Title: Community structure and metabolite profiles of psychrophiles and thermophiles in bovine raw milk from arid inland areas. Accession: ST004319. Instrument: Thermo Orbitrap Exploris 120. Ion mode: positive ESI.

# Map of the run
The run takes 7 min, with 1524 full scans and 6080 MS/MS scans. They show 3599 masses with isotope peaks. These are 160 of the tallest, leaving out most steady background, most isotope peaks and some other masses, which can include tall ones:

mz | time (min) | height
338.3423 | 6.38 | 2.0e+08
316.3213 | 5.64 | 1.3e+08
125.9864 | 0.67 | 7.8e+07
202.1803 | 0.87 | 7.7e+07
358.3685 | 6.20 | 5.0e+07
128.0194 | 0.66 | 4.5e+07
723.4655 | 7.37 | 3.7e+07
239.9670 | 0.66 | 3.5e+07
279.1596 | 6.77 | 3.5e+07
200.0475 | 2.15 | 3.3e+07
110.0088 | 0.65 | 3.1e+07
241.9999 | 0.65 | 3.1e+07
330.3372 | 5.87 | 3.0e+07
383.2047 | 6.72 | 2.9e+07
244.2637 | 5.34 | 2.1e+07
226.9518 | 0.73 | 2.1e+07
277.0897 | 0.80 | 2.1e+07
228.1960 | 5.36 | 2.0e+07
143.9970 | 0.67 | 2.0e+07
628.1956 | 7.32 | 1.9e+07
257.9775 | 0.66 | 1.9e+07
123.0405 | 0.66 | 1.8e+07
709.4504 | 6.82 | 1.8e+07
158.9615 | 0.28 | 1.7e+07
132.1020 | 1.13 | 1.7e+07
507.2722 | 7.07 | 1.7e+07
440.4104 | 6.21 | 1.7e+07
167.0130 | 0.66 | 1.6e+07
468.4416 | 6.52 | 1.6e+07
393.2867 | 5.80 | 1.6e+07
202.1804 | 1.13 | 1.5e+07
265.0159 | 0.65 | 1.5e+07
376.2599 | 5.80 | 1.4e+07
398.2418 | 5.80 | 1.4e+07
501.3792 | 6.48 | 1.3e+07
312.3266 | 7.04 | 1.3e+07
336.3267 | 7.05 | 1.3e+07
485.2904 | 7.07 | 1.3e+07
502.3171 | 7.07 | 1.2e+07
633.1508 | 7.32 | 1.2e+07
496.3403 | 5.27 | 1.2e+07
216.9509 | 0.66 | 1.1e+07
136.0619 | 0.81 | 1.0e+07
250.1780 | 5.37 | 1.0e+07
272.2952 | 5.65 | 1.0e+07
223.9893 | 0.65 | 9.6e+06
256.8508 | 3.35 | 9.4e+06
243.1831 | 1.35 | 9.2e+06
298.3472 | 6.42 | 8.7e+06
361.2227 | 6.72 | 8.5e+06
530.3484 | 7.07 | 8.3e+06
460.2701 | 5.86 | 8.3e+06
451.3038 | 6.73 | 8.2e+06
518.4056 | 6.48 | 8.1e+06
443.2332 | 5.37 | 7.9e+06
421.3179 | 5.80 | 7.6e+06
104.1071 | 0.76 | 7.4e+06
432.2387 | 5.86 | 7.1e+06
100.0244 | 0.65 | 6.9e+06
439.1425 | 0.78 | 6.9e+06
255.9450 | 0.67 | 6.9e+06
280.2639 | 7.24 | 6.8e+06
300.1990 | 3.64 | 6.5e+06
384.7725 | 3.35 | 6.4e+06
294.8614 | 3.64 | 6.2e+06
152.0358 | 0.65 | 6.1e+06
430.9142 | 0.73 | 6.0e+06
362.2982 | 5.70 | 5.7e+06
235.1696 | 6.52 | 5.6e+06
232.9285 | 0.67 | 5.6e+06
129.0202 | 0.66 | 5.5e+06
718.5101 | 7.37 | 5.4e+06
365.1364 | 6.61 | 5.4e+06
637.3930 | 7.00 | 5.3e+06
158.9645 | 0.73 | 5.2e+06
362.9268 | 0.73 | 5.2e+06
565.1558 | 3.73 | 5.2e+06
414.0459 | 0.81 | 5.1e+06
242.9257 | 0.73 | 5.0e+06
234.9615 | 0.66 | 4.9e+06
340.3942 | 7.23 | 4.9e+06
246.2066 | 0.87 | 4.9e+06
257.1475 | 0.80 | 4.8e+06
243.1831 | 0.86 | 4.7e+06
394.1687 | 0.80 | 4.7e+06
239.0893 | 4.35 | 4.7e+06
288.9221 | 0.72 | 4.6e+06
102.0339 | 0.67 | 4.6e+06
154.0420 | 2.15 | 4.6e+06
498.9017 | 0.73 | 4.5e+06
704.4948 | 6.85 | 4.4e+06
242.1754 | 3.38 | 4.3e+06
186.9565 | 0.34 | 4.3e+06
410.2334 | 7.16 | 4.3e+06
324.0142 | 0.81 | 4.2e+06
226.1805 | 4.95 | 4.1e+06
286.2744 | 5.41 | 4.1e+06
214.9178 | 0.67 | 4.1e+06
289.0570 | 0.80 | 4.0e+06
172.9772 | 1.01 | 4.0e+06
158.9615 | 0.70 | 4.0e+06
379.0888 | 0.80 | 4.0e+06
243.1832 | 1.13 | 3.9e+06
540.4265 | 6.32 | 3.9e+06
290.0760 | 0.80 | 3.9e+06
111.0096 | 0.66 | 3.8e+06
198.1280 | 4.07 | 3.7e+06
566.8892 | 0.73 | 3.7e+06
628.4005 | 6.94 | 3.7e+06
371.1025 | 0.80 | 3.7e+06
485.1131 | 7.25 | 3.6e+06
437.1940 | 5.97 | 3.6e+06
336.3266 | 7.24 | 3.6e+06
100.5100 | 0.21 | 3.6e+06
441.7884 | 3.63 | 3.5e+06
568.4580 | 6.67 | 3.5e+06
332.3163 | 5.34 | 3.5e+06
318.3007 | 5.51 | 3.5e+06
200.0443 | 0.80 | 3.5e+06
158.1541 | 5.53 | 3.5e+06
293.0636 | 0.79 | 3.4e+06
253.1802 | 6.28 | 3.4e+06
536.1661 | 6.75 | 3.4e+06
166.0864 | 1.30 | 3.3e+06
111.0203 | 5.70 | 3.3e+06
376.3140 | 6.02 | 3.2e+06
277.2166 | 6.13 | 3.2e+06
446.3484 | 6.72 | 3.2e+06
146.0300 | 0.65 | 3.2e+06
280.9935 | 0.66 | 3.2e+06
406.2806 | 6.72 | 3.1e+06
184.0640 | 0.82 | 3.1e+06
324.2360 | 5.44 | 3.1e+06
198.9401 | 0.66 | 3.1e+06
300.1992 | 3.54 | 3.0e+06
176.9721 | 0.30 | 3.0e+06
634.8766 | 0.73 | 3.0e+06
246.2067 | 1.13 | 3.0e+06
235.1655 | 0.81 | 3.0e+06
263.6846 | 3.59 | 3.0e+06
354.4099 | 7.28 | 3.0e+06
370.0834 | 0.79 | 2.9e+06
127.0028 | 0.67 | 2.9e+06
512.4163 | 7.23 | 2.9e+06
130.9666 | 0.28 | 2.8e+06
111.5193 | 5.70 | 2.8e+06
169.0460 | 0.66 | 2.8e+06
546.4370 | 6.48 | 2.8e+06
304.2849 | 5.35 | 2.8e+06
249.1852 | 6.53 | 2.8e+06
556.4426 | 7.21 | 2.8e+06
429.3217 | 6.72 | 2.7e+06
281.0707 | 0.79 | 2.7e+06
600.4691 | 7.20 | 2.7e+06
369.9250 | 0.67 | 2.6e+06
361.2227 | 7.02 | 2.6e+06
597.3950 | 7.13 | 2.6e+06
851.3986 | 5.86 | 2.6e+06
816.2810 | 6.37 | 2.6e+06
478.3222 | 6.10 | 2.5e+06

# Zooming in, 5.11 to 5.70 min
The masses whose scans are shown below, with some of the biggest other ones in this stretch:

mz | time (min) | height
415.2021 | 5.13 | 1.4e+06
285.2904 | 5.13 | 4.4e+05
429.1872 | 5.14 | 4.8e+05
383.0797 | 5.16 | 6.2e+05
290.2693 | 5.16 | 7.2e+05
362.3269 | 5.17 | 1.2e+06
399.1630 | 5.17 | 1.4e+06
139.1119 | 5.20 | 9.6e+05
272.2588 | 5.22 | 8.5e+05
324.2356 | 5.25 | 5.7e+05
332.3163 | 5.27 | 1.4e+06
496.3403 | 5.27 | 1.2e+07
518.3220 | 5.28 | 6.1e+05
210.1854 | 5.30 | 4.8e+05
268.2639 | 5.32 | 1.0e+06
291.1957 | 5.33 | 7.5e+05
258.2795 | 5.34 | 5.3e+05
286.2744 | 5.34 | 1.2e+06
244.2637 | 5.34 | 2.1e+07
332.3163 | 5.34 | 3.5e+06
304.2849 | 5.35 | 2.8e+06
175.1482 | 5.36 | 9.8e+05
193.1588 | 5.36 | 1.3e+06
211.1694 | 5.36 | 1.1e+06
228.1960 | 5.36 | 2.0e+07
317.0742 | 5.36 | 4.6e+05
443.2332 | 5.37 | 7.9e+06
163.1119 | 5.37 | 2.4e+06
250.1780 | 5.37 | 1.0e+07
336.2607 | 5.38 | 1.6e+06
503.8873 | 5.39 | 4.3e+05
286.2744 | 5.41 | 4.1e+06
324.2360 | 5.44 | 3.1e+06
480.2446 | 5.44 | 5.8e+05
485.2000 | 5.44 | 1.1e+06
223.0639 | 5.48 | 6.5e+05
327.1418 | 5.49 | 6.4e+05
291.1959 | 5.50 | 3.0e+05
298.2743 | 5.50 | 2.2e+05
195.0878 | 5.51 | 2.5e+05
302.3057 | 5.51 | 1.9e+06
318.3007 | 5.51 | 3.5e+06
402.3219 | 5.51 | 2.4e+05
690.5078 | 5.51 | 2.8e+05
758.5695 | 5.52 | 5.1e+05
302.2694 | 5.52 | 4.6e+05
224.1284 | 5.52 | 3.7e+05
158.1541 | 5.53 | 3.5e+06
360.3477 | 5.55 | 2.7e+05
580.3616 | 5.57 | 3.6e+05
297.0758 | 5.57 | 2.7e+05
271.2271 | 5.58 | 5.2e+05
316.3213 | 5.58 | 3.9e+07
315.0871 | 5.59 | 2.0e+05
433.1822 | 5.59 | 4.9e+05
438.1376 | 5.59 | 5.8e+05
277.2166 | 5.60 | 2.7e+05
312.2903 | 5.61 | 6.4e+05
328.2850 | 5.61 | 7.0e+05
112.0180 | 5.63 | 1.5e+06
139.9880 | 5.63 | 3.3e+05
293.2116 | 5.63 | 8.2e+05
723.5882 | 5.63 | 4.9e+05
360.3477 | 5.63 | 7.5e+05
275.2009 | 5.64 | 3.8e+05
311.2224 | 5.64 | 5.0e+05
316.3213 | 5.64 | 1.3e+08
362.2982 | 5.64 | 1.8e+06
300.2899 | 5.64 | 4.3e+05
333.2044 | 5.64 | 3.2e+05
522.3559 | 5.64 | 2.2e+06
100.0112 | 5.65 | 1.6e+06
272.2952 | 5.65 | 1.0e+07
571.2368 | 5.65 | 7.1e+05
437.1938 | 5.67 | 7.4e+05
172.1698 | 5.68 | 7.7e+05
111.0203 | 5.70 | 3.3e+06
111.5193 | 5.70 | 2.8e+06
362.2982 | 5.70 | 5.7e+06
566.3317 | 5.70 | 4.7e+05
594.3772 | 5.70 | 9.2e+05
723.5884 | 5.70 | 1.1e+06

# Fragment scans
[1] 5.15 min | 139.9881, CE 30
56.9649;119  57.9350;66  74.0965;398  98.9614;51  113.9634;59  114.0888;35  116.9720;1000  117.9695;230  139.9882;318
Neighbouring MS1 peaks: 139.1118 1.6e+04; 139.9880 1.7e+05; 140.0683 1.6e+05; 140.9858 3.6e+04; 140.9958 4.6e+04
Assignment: Likely inorganic or metal-containing ion. Confidence 0.80.

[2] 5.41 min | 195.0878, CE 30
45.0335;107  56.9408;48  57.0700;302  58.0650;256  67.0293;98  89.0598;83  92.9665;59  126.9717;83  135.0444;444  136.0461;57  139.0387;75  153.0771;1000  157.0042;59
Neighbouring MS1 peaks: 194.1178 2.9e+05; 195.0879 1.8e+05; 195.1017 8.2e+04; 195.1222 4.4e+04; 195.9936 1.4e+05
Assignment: Composition C8H11N4O2+; not identified further. Confidence 0.93.
Assigned peaks:
m/z 45.0335 C2H5O+
m/z 57.0700 C4H9+
m/z 58.0650 C3H8N+
m/z 67.0293 C3H3N2+
m/z 153.0771 C6H9N4O+ (C2H2O lost)

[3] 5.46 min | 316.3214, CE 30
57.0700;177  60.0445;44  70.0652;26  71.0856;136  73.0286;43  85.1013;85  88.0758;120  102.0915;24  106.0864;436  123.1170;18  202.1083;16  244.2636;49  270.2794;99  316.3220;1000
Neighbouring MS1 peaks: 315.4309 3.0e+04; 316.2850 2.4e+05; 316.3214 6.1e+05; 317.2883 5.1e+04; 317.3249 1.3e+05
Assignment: Composition C19H42NO2+; not identified further. Confidence 1.00.
Assigned peaks:
m/z 57.0700 C4H9+
m/z 71.0856 C5H11+
m/z 73.0286 C3H5O2+
m/z 85.1013 C6H13+
m/z 123.1170 C9H15+
m/z 244.2636 C15H34NO+ (C4H8O lost)
m/z 270.2794 C17H36NO+ (C2H6O lost)
m/z 316.3220 C19H42NO2+ (precursor)

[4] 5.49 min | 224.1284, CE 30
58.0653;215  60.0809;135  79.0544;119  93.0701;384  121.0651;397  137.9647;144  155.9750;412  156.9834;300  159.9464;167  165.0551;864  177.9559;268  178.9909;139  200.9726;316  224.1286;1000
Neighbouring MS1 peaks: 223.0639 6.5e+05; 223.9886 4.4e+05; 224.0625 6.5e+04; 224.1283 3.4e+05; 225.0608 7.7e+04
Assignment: Composition C12H18NO3+; not identified further. Confidence 1.00.
Assigned peaks:
m/z 58.0653 C3H8N+
m/z 60.0809 C3H10N+
m/z 79.0544 C6H7+
m/z 93.0701 C7H9+
m/z 121.0651 C8H9O+
m/z 165.0551 C9H9O3+ (C3H9N lost)
m/z 224.1286 C12H18NO3+ (precursor)

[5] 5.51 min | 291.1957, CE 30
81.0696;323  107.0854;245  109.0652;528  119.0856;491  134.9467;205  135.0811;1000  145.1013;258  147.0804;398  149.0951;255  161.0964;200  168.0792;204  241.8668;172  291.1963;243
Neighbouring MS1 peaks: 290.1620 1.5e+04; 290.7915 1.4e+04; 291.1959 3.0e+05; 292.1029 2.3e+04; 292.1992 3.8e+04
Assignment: Composition C18H27O3+; not identified further. Confidence 0.98.
Assigned peaks:
m/z 81.0696 C6H9+
m/z 107.0854 C8H11+
m/z 109.0652 C7H9O+
m/z 119.0856 C9H11+
m/z 135.0811 C9H11O+
m/z 145.1013 C11H13+
m/z 147.0804 C10H11O+
m/z 161.0964 C11H13O+
m/z 168.0792 C9H12O3+•
m/z 291.1963 C18H27O3+ (precursor)
Candidates for C18H26O3 [M+H]+, with the chance of each:
CC(C)C(=O)OC1c2ccoc2CC2CCCC(C)C21C: 0.08
CCC(=O)OC1CCC2Cc3occ(C)c3CC2(C)C1C (in silico): 0.04
not listed: 0.88

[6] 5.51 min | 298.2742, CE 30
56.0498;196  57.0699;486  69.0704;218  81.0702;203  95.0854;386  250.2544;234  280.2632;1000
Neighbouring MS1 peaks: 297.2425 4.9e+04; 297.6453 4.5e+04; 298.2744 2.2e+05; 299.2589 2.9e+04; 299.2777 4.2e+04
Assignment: Composition C18H36NO2+; not identified further. Confidence 0.98.
Assigned peaks:
m/z 56.0498 C3H6N+
m/z 57.0699 C4H9+
m/z 69.0704 C5H9+
m/z 81.0702 C6H9+
m/z 95.0854 C7H11+
m/z 280.2632 C18H34NO+ (H2O lost)
Candidates for C18H35NO2 [M+H]+, with the chance of each:
3-dehydrosphingosine, CCCCCCCCCCCCCC=CC(=O)C(N)CO: 0.06
Cassine, CC(=O)CCCCCCCCCCC1CCC(O)C(C)N1: 0.06
not listed: 0.88

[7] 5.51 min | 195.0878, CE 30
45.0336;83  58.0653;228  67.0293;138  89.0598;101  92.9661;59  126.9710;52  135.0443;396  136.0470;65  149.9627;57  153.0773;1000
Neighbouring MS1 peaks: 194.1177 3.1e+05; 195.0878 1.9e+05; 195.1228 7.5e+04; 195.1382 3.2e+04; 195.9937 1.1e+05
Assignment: Composition C8H11N4O2+; not identified further. Confidence 0.93.
Assigned peaks:
m/z 45.0336 C2H5O+
m/z 58.0653 C3H8N+
m/z 67.0293 C3H3N2+
m/z 153.0773 C6H9N4O+ (C2H2O lost)

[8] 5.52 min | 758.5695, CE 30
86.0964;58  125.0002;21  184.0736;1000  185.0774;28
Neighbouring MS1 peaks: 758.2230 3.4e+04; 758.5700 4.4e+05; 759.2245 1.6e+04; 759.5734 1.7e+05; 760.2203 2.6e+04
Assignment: Lipid PC 34:2 (C42H80NO8P, [M+H]+); chains and positions are not fixed. Confidence 0.99.
Assigned peaks:
m/z 86.0964 C5H12N+
m/z 184.0736 C5H15NO4P+

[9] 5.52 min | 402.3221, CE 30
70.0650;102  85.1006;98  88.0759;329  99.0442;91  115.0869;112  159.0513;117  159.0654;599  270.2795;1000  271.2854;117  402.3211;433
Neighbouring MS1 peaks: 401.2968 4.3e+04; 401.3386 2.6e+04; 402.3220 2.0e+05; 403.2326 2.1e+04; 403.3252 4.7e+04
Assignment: Best ion formula, uncertain: C22H44NO5+. Confidence 0.81.
Assigned peaks:
m/z 70.0650 C4H8N+
m/z 85.1006 C6H13+
m/z 88.0759 C4H10NO+
m/z 99.0442 C5H7O2+
m/z 159.0654 C7H11O4+
m/z 270.2795 C17H36NO+
m/z 402.3211 C22H44NO5+ (precursor)
Candidates for C22H43NO5 [M+H]+, with the chance of each:
CCCCCCCCCCCCCN(CCO)CCOC(=O)CCCC(=O)O (in silico): 0.10
not listed: 0.90

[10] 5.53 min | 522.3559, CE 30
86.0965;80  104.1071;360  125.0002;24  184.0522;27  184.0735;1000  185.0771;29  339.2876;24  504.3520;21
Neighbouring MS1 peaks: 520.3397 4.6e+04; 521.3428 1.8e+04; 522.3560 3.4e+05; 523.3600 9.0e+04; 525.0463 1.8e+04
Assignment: Lipid: LPC 18:1 (C26H52NO7P, [M+H]+). Double-bond position and branching are not determined.
Assigned peaks:
m/z 86.0965 C5H12N+
m/z 104.1071 C5H14NO+
m/z 184.0735 C5H15NO4P+

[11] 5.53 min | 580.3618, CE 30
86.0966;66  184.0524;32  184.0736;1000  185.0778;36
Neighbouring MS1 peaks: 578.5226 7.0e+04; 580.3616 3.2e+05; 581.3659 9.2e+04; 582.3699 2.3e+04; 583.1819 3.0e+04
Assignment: C28H55NO9P+; most likely C28H54NO9P as [M+H]+. No structure assigned. Confidence 0.91. Likely class: Glycerophospholipids.
Assigned peaks:
m/z 86.0966 C5H12N+
m/z 184.0736 C5H15NO4P+

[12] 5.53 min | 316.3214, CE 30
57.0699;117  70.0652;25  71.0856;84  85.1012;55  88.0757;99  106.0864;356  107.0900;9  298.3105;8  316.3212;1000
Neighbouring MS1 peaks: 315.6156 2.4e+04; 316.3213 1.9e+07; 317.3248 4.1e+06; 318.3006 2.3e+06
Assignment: Composition C19H42NO2+; not identified further. Confidence 1.00.
Assigned peaks:
m/z 57.0699 C4H9+
m/z 71.0856 C5H11+
m/z 85.1012 C6H13+
m/z 316.3212 C19H42NO2+ (precursor)

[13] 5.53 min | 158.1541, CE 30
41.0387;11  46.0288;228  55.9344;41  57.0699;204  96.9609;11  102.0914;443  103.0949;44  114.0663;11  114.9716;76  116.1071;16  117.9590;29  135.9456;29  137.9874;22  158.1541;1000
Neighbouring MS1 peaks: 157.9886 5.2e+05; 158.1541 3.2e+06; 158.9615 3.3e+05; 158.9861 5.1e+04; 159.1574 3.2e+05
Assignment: C9H20NO+; most likely C9H19NO as [M+H]+. No structure assigned. Confidence 0.96.
Assigned peaks:
m/z 46.0288 CH4NO+
m/z 57.0699 C4H9+
m/z 102.0914 C5H12NO+ (C4H8 lost)
m/z 158.1541 C9H20NO+ (precursor)

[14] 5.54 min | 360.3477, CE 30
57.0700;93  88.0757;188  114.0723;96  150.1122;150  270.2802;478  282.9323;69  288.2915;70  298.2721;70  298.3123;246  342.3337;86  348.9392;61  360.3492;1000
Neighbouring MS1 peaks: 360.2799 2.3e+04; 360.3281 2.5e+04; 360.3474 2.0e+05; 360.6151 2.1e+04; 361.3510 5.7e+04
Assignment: Composition C21H46NO3+; not identified further. Confidence 0.97.
Assigned peaks:
m/z 57.0700 C4H9+
m/z 88.0757 C4H10NO+
m/z 150.1122 C6H16NO3+
m/z 270.2802 C17H36NO+ (C4H10O2 lost)
m/z 360.3492 C21H46NO3+ (precursor)
Candidates for C21H46NO3 [M]+, with the chance of each:
CCCCCCCCCCCCCCC[N+](CCO)(CCO)CCO (in silico): 0.12
not listed: 0.88

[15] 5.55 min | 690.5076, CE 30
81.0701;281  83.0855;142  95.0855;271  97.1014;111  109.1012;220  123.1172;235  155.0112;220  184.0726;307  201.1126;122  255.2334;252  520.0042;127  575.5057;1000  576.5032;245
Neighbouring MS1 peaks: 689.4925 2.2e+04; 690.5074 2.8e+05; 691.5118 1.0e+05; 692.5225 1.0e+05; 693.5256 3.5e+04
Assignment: Composition C37H73NO8P+; not identified further. Confidence 0.94. Likely class: Glycerophospholipids.
Assigned peaks:
m/z 81.0701 C6H9+
m/z 83.0855 C6H11+
m/z 95.0855 C7H11+
m/z 97.1014 C7H13+
m/z 109.1012 C8H13+
m/z 123.1172 C9H15+
m/z 155.0112 C3H8O5P+
m/z 184.0726 C5H15NO4P+
m/z 201.1126 C10H17O4+

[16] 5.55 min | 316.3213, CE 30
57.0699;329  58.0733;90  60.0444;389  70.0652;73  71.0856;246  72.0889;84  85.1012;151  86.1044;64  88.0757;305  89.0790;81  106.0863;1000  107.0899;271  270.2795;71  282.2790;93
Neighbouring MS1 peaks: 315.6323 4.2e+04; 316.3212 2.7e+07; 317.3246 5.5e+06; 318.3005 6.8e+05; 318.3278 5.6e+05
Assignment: Composition C19H42NO2+; not identified further. Confidence 1.00.
Assigned peaks:
m/z 57.0699 C4H9+
m/z 71.0856 C5H11+
m/z 85.1012 C6H13+
m/z 270.2795 C17H36NO+ (C2H6O lost)
m/z 282.2790 C18H36NO+

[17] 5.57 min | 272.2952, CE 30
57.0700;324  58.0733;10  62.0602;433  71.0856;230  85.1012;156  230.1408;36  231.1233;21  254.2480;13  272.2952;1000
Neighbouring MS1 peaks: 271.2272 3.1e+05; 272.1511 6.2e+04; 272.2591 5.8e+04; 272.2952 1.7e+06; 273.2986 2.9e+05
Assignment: C17H38NO+; most likely C17H37NO as [M+H]+. No structure assigned. Confidence 0.99.
Assigned peaks:
m/z 57.0700 C4H9+
m/z 62.0602 C2H8NO+
m/z 71.0856 C5H11+
m/z 85.1012 C6H13+
m/z 272.2952 C17H38NO+ (precursor)
Candidates for C17H37NO [M+H]+, with the chance of each:
CCCCCCCCCCCCCC(C)NCCO (in silico): 0.12
2-pentadecoxyethanamine, CCCCCCCCCCCCCCCOCCN: 0.10
not listed: 0.78

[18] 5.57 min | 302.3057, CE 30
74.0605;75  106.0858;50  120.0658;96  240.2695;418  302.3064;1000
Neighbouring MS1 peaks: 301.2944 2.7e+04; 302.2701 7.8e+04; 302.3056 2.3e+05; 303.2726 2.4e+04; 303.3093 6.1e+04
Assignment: Composition C18H40NO2+; not identified further. Confidence 1.00.
Assigned peaks:
m/z 74.0605 C3H8NO+
m/z 106.0858 C4H12NO2+
m/z 240.2695 C16H34N+ (C2H6O2 lost)
m/z 302.3064 C18H40NO2+ (precursor)

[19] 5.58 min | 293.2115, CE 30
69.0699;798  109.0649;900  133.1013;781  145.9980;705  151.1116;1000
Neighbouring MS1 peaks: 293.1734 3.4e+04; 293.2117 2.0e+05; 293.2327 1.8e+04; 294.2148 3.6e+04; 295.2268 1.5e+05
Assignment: Composition C18H29O3+; not identified further. Confidence 0.94.
Assigned peaks:
m/z 69.0699 C5H9+
m/z 109.0649 C7H9O+
m/z 133.1013 C10H13+
m/z 151.1116 C10H15O+
Candidates for C18H28O3 [M+H]+, with the chance of each:
CCC=CCCOC(=O)CC1CCC(=O)C1CC=CCC: 0.14
CCC=CCC1C(=O)CCC1CCCCCC=CC(=O)O: 0.08
CCOC(=O)C12C(=O)C(C)CCC1C(C)CC2C=C(C)C: 0.03
not listed: 0.75

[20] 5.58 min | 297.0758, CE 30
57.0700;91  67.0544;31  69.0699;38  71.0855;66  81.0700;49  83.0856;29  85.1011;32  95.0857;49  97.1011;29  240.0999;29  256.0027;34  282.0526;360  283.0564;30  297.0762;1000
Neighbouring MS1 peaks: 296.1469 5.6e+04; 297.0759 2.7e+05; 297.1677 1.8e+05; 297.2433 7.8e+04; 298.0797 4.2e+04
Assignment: Best ion formula, uncertain: C17H13O5+. This scan alone may not settle the call. Confidence 0.89. The spectrum may be mixed.
Assigned peaks:
m/z 67.0544 C5H7+
m/z 282.0526 C16H10O5+•
m/z 297.0762 C17H13O5+ (precursor)

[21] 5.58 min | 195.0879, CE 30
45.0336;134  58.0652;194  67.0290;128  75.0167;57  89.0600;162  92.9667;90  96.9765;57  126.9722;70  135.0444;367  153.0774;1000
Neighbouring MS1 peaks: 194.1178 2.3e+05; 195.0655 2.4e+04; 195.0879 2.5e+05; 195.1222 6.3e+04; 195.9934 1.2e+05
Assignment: Composition C8H11N4O2+; not identified further. Confidence 0.93.
Assigned peaks:
m/z 45.0336 C2H5O+
m/z 58.0652 C3H8N+
m/z 67.0290 C3H3N2+
m/z 153.0774 C6H9N4O+ (C2H2O lost)

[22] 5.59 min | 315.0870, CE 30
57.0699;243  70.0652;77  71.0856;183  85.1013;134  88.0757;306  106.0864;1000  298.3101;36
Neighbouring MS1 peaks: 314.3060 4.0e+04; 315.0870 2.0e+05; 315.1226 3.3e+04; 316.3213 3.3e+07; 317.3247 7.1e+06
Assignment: Best ion formula, uncertain: C17H15O6+. This ion alone may not settle the call. Much of the strong signal is not assigned to this ion.

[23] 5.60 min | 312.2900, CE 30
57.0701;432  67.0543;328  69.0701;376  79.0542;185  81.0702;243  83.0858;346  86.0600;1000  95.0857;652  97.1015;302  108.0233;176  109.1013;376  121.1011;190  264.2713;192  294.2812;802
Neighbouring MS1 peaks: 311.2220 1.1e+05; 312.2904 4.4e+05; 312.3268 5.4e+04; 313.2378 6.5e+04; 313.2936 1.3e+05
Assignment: Tentatively the lipid SPB 19:2;O2 (C19H37NO2, [M+H]+). Confidence 0.81.
Assigned peaks:
m/z 57.0701 C4H9+
m/z 67.0543 C5H7+
m/z 69.0701 C5H9+
m/z 79.0542 C6H7+
m/z 81.0702 C6H9+
m/z 83.0858 C6H11+
m/z 86.0600 C4H8NO+
m/z 95.0857 C7H11+
m/z 97.1015 C7H13+
m/z 109.1013 C8H13+
m/z 121.1011 C9H13+

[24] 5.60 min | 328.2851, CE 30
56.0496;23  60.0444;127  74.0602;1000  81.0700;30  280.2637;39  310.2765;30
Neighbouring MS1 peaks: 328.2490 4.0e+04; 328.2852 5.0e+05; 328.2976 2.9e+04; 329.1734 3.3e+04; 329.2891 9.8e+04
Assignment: Composition C19H38NO3+; not identified further. Confidence 1.00.
Assigned peaks:
m/z 60.0444 C2H6NO+
m/z 74.0602 C3H8NO+

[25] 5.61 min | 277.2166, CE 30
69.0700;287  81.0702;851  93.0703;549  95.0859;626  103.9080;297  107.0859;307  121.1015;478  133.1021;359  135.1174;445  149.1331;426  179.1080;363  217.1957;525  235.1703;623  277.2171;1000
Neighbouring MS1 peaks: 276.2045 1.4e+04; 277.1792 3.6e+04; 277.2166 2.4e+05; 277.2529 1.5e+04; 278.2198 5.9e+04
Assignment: Composition C18H29O2+; not identified further. Confidence 1.00. Likely class: Fatty Acyls.
Assigned peaks:
m/z 69.0700 C5H9+
m/z 81.0702 C6H9+
m/z 93.0703 C7H9+
m/z 95.0859 C7H11+
m/z 107.0859 C8H11+
m/z 121.1015 C9H13+
m/z 133.1021 C10H13+
m/z 135.1174 C10H15+
m/z 149.1331 C11H17+
m/z 217.1957 C16H25+ (C2H4O2 lost)
m/z 235.1703 C15H23O2+ (C3H6 lost)
m/z 277.2171 C18H29O2+ (precursor)

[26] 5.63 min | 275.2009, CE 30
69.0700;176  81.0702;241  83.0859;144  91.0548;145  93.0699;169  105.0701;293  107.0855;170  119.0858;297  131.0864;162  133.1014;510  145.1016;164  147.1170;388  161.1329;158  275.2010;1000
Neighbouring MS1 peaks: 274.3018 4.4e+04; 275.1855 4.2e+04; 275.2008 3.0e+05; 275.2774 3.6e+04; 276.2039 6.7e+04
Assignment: Composition C18H27O2+; not identified further. Confidence 1.00. Likely class: Fatty Acyls.
Assigned peaks:
m/z 69.0700 C5H9+
m/z 81.0702 C6H9+
m/z 83.0859 C6H11+
m/z 91.0548 C7H7+
m/z 93.0699 C7H9+
m/z 105.0701 C8H9+
m/z 107.0855 C8H11+
m/z 119.0858 C9H11+
m/z 131.0864 C10H11+
m/z 133.1014 C10H13+
m/z 145.1016 C11H13+
m/z 147.1170 C11H15+
m/z 161.1329 C12H17+
m/z 275.2010 C18H27O2+ (precursor)

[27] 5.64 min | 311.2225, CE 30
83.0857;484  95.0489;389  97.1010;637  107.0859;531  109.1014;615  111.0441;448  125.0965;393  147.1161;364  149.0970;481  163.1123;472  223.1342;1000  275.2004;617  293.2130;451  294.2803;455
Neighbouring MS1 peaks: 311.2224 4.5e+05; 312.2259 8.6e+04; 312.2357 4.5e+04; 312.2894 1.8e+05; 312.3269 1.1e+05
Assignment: Composition C18H31O4+; not identified further. Confidence 1.00.
Assigned peaks:
m/z 83.0857 C6H11+
m/z 95.0489 C6H7O+
m/z 97.1010 C7H13+
m/z 107.0859 C8H11+
m/z 109.1014 C8H13+
m/z 111.0441 C6H7O2+
m/z 125.0965 C8H13O+
m/z 147.1161 C11H15+
m/z 149.0970 C10H13O+
m/z 163.1123 C11H15O+
m/z 275.2004 C18H27O2+ (2 H2O lost)

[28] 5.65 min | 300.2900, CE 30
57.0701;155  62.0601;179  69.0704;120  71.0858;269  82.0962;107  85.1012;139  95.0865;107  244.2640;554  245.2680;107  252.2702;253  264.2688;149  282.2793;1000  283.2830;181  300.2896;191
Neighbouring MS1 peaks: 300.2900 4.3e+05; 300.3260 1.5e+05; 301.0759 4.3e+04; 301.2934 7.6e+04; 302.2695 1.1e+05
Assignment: C18H38NO2+; most likely C18H37NO2 as [M+H]+. No structure assigned. Confidence 0.94.
Assigned peaks:
m/z 57.0701 C4H9+
m/z 62.0601 C2H8NO+
m/z 69.0704 C5H9+
m/z 71.0858 C5H11+
m/z 85.1012 C6H13+
m/z 95.0865 C7H11+
m/z 244.2640 C15H34NO+ (C3H4O lost)
m/z 264.2688 C18H34N+ (2 H2O lost)
m/z 282.2793 C18H36NO+ (H2O lost)
m/z 300.2896 C18H38NO2+ (precursor)

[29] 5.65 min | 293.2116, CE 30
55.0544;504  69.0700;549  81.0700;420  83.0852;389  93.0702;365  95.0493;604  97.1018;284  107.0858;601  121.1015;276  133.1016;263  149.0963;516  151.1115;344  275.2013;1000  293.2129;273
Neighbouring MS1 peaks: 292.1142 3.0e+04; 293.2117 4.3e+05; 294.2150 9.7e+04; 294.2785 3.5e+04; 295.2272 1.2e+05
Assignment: Composition C18H29O3+; not identified further. Confidence 0.99.
Assigned peaks:
m/z 55.0544 C4H7+
m/z 69.0700 C5H9+
m/z 81.0700 C6H9+
m/z 83.0852 C6H11+
m/z 93.0702 C7H9+
m/z 95.0493 C6H7O+
m/z 97.1018 C7H13+
m/z 107.0858 C8H11+
m/z 121.1015 C9H13+
m/z 133.1016 C10H13+
m/z 149.0963 C10H13O+
m/z 151.1115 C10H15O+
m/z 275.2013 C18H27O2+ (H2O lost)
m/z 293.2129 C18H29O3+ (precursor)

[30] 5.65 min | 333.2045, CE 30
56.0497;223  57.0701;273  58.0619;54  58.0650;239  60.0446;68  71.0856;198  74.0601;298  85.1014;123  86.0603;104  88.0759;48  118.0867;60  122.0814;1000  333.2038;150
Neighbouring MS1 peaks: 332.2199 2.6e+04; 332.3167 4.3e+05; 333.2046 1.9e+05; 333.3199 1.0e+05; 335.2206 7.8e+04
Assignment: Composition C18H30NaO4+; not identified further. This ion alone may not settle the call. Much of the strong signal is not assigned to this ion.

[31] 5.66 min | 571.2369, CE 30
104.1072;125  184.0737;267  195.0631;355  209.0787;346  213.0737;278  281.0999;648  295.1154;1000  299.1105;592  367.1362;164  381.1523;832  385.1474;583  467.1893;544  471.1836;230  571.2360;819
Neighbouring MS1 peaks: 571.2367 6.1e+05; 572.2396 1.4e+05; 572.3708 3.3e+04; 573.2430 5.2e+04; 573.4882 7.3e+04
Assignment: C25H40NaO13+; most likely C25H40O13 as [M+Na]+. No structure assigned. Confidence 0.97. Likely class: Carboxylic acids and derivatives.
Assigned peaks:
m/z 195.0631 C8H12NaO4+
m/z 209.0787 C9H14NaO4+
m/z 213.0737 C8H14NaO5+
m/z 281.0999 C12H18NaO6+
m/z 295.1154 C13H20NaO6+
m/z 299.1105 C12H20NaO7+
m/z 367.1362 C16H24NaO8+
m/z 381.1523 C17H26NaO8+
m/z 385.1474 C16H26NaO9+
m/z 467.1893 C21H32NaO10+
m/z 471.1836 C20H32NaO11+
m/z 571.2360 C25H40NaO13+ (precursor)
Candidates for C25H40O13 [M+Na]+, with the chance of each:
COC(=O)CC(C)OC(=O)CC(C)OC(=O)CC(C)OC(=O)CC(C)OC(=O)CC(C)OC(=O)CC(C)O (in silico): 0.18
CCC(O)C(=O)OC(CC)C(=O)OC(CC)C(=O)OC(CC)C(=O)OC(CC)C(=O)OC(CC)C(=O)OC: 0.04
not listed: 0.78

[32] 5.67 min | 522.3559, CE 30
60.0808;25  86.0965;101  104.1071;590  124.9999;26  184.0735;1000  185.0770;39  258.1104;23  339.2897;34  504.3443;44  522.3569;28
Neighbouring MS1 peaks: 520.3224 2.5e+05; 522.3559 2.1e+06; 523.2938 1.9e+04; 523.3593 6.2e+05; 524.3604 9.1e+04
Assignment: lysophosphatidylcholine; LPC 18:1; C26H52NO7P; [M+H]+.
Assigned peaks:
m/z 86.0965 C5H12N+
m/z 104.1071 C5H14NO+
m/z 184.0735 C5H15NO4P+
m/z 504.3443 C26H51NO6P+ (H2O lost)
m/z 522.3569 C26H53NO7P+ (precursor)

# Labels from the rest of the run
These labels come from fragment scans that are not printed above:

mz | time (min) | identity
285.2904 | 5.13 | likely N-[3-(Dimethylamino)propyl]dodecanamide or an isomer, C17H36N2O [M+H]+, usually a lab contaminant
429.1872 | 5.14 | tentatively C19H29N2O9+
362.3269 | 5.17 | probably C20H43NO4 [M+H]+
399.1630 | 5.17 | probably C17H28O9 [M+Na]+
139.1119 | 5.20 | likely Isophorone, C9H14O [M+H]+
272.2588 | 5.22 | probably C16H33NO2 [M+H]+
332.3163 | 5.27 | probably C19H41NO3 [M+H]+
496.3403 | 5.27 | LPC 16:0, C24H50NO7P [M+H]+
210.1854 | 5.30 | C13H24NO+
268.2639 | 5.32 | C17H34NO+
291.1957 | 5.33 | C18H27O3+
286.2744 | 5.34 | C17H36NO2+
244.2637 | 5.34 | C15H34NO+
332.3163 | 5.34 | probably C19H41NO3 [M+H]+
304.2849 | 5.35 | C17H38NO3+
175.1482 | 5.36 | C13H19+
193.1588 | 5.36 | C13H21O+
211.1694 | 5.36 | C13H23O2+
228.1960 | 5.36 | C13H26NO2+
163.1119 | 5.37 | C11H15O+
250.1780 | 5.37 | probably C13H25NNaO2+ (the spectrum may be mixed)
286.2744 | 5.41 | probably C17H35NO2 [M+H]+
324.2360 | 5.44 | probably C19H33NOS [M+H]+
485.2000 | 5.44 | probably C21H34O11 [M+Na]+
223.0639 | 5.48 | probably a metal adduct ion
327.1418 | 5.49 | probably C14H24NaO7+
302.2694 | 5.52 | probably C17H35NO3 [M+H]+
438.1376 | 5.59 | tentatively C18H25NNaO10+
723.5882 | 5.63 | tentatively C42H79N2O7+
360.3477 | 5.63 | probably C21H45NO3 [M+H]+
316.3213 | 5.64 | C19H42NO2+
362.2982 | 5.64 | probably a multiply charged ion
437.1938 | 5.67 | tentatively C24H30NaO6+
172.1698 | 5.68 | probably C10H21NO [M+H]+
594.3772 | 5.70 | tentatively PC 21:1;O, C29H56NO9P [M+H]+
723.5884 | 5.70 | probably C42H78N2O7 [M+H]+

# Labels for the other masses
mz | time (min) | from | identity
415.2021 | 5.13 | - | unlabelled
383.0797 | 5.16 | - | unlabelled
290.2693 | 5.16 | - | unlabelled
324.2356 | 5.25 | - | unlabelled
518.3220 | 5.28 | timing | probably [M+Na]+ of the molecule that gives 496.3403 (LPC 16:0)
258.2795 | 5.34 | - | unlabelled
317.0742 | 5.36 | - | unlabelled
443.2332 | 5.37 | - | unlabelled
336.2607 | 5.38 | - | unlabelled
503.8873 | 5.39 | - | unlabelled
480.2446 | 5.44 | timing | probably [M+NH4]+ of the molecule that gives 485.2000 (C21H34O11)
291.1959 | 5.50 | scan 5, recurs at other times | C18H27O3+ (perhaps background, or a peak's tail)
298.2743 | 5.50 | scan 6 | C18H36NO2+
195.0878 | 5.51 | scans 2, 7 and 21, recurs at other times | C8H11N4O2+ (perhaps background, or a peak's tail)
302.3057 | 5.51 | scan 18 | C18H40NO2+
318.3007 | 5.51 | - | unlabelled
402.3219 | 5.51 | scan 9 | tentatively C22H44NO5+
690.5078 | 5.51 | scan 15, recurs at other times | C37H73NO8P+ (perhaps background, or a peak's tail)
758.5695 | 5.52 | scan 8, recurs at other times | PC 34:2, C42H80NO8P [M+H]+ (perhaps background, or a peak's tail)
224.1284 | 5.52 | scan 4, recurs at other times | C12H18NO3+ (perhaps background, or a peak's tail)
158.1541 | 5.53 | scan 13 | probably C9H19NO [M+H]+
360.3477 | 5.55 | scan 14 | C21H46NO3+
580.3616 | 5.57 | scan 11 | probably C28H54NO9P [M+H]+
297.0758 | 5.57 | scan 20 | tentatively C17H13O5+ (the spectrum may be mixed)
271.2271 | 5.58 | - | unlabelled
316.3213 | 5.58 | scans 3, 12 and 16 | C19H42NO2+
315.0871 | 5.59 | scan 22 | tentatively C17H15O6+ (the spectrum may be mixed)
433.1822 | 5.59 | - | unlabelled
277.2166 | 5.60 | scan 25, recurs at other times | C18H29O2+ (perhaps background, or a peak's tail)
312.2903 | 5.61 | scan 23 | tentatively SPB 19:2;O2, C19H37NO2 [M+H]+
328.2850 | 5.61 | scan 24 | C19H38NO3+
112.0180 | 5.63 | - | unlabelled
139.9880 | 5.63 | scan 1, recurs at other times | probably an inorganic or metal-containing ion (perhaps background, or a peak's tail)
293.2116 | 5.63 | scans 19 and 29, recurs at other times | C18H29O3+ (perhaps background, or a peak's tail)
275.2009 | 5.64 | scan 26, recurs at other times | C18H27O2+ (perhaps background, or a peak's tail)
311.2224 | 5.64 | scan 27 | C18H31O4+
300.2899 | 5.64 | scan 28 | probably C18H37NO2 [M+H]+
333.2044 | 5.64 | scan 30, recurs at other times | probably C18H30NaO4+ (the spectrum may be mixed) (perhaps background, or a peak's tail)
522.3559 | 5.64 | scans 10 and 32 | LPC 18:1, C26H52NO7P [M+H]+
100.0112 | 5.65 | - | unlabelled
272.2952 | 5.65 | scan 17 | probably C17H37NO [M+H]+
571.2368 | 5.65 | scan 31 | probably C25H40O13 [M+Na]+
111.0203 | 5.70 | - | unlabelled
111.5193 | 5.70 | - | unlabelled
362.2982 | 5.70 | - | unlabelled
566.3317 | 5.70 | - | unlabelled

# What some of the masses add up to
- At 5.27 min, 2 masses probably come from one molecule, LPC 16:0 (C24H50NO7P): 496.3403 [M+H]+ and 518.3220 [M+Na]+.
- At 5.44 min, 2 masses probably come from one molecule, C21H34O11: 485.2000 [M+Na]+ and 480.2446 [M+NH4]+.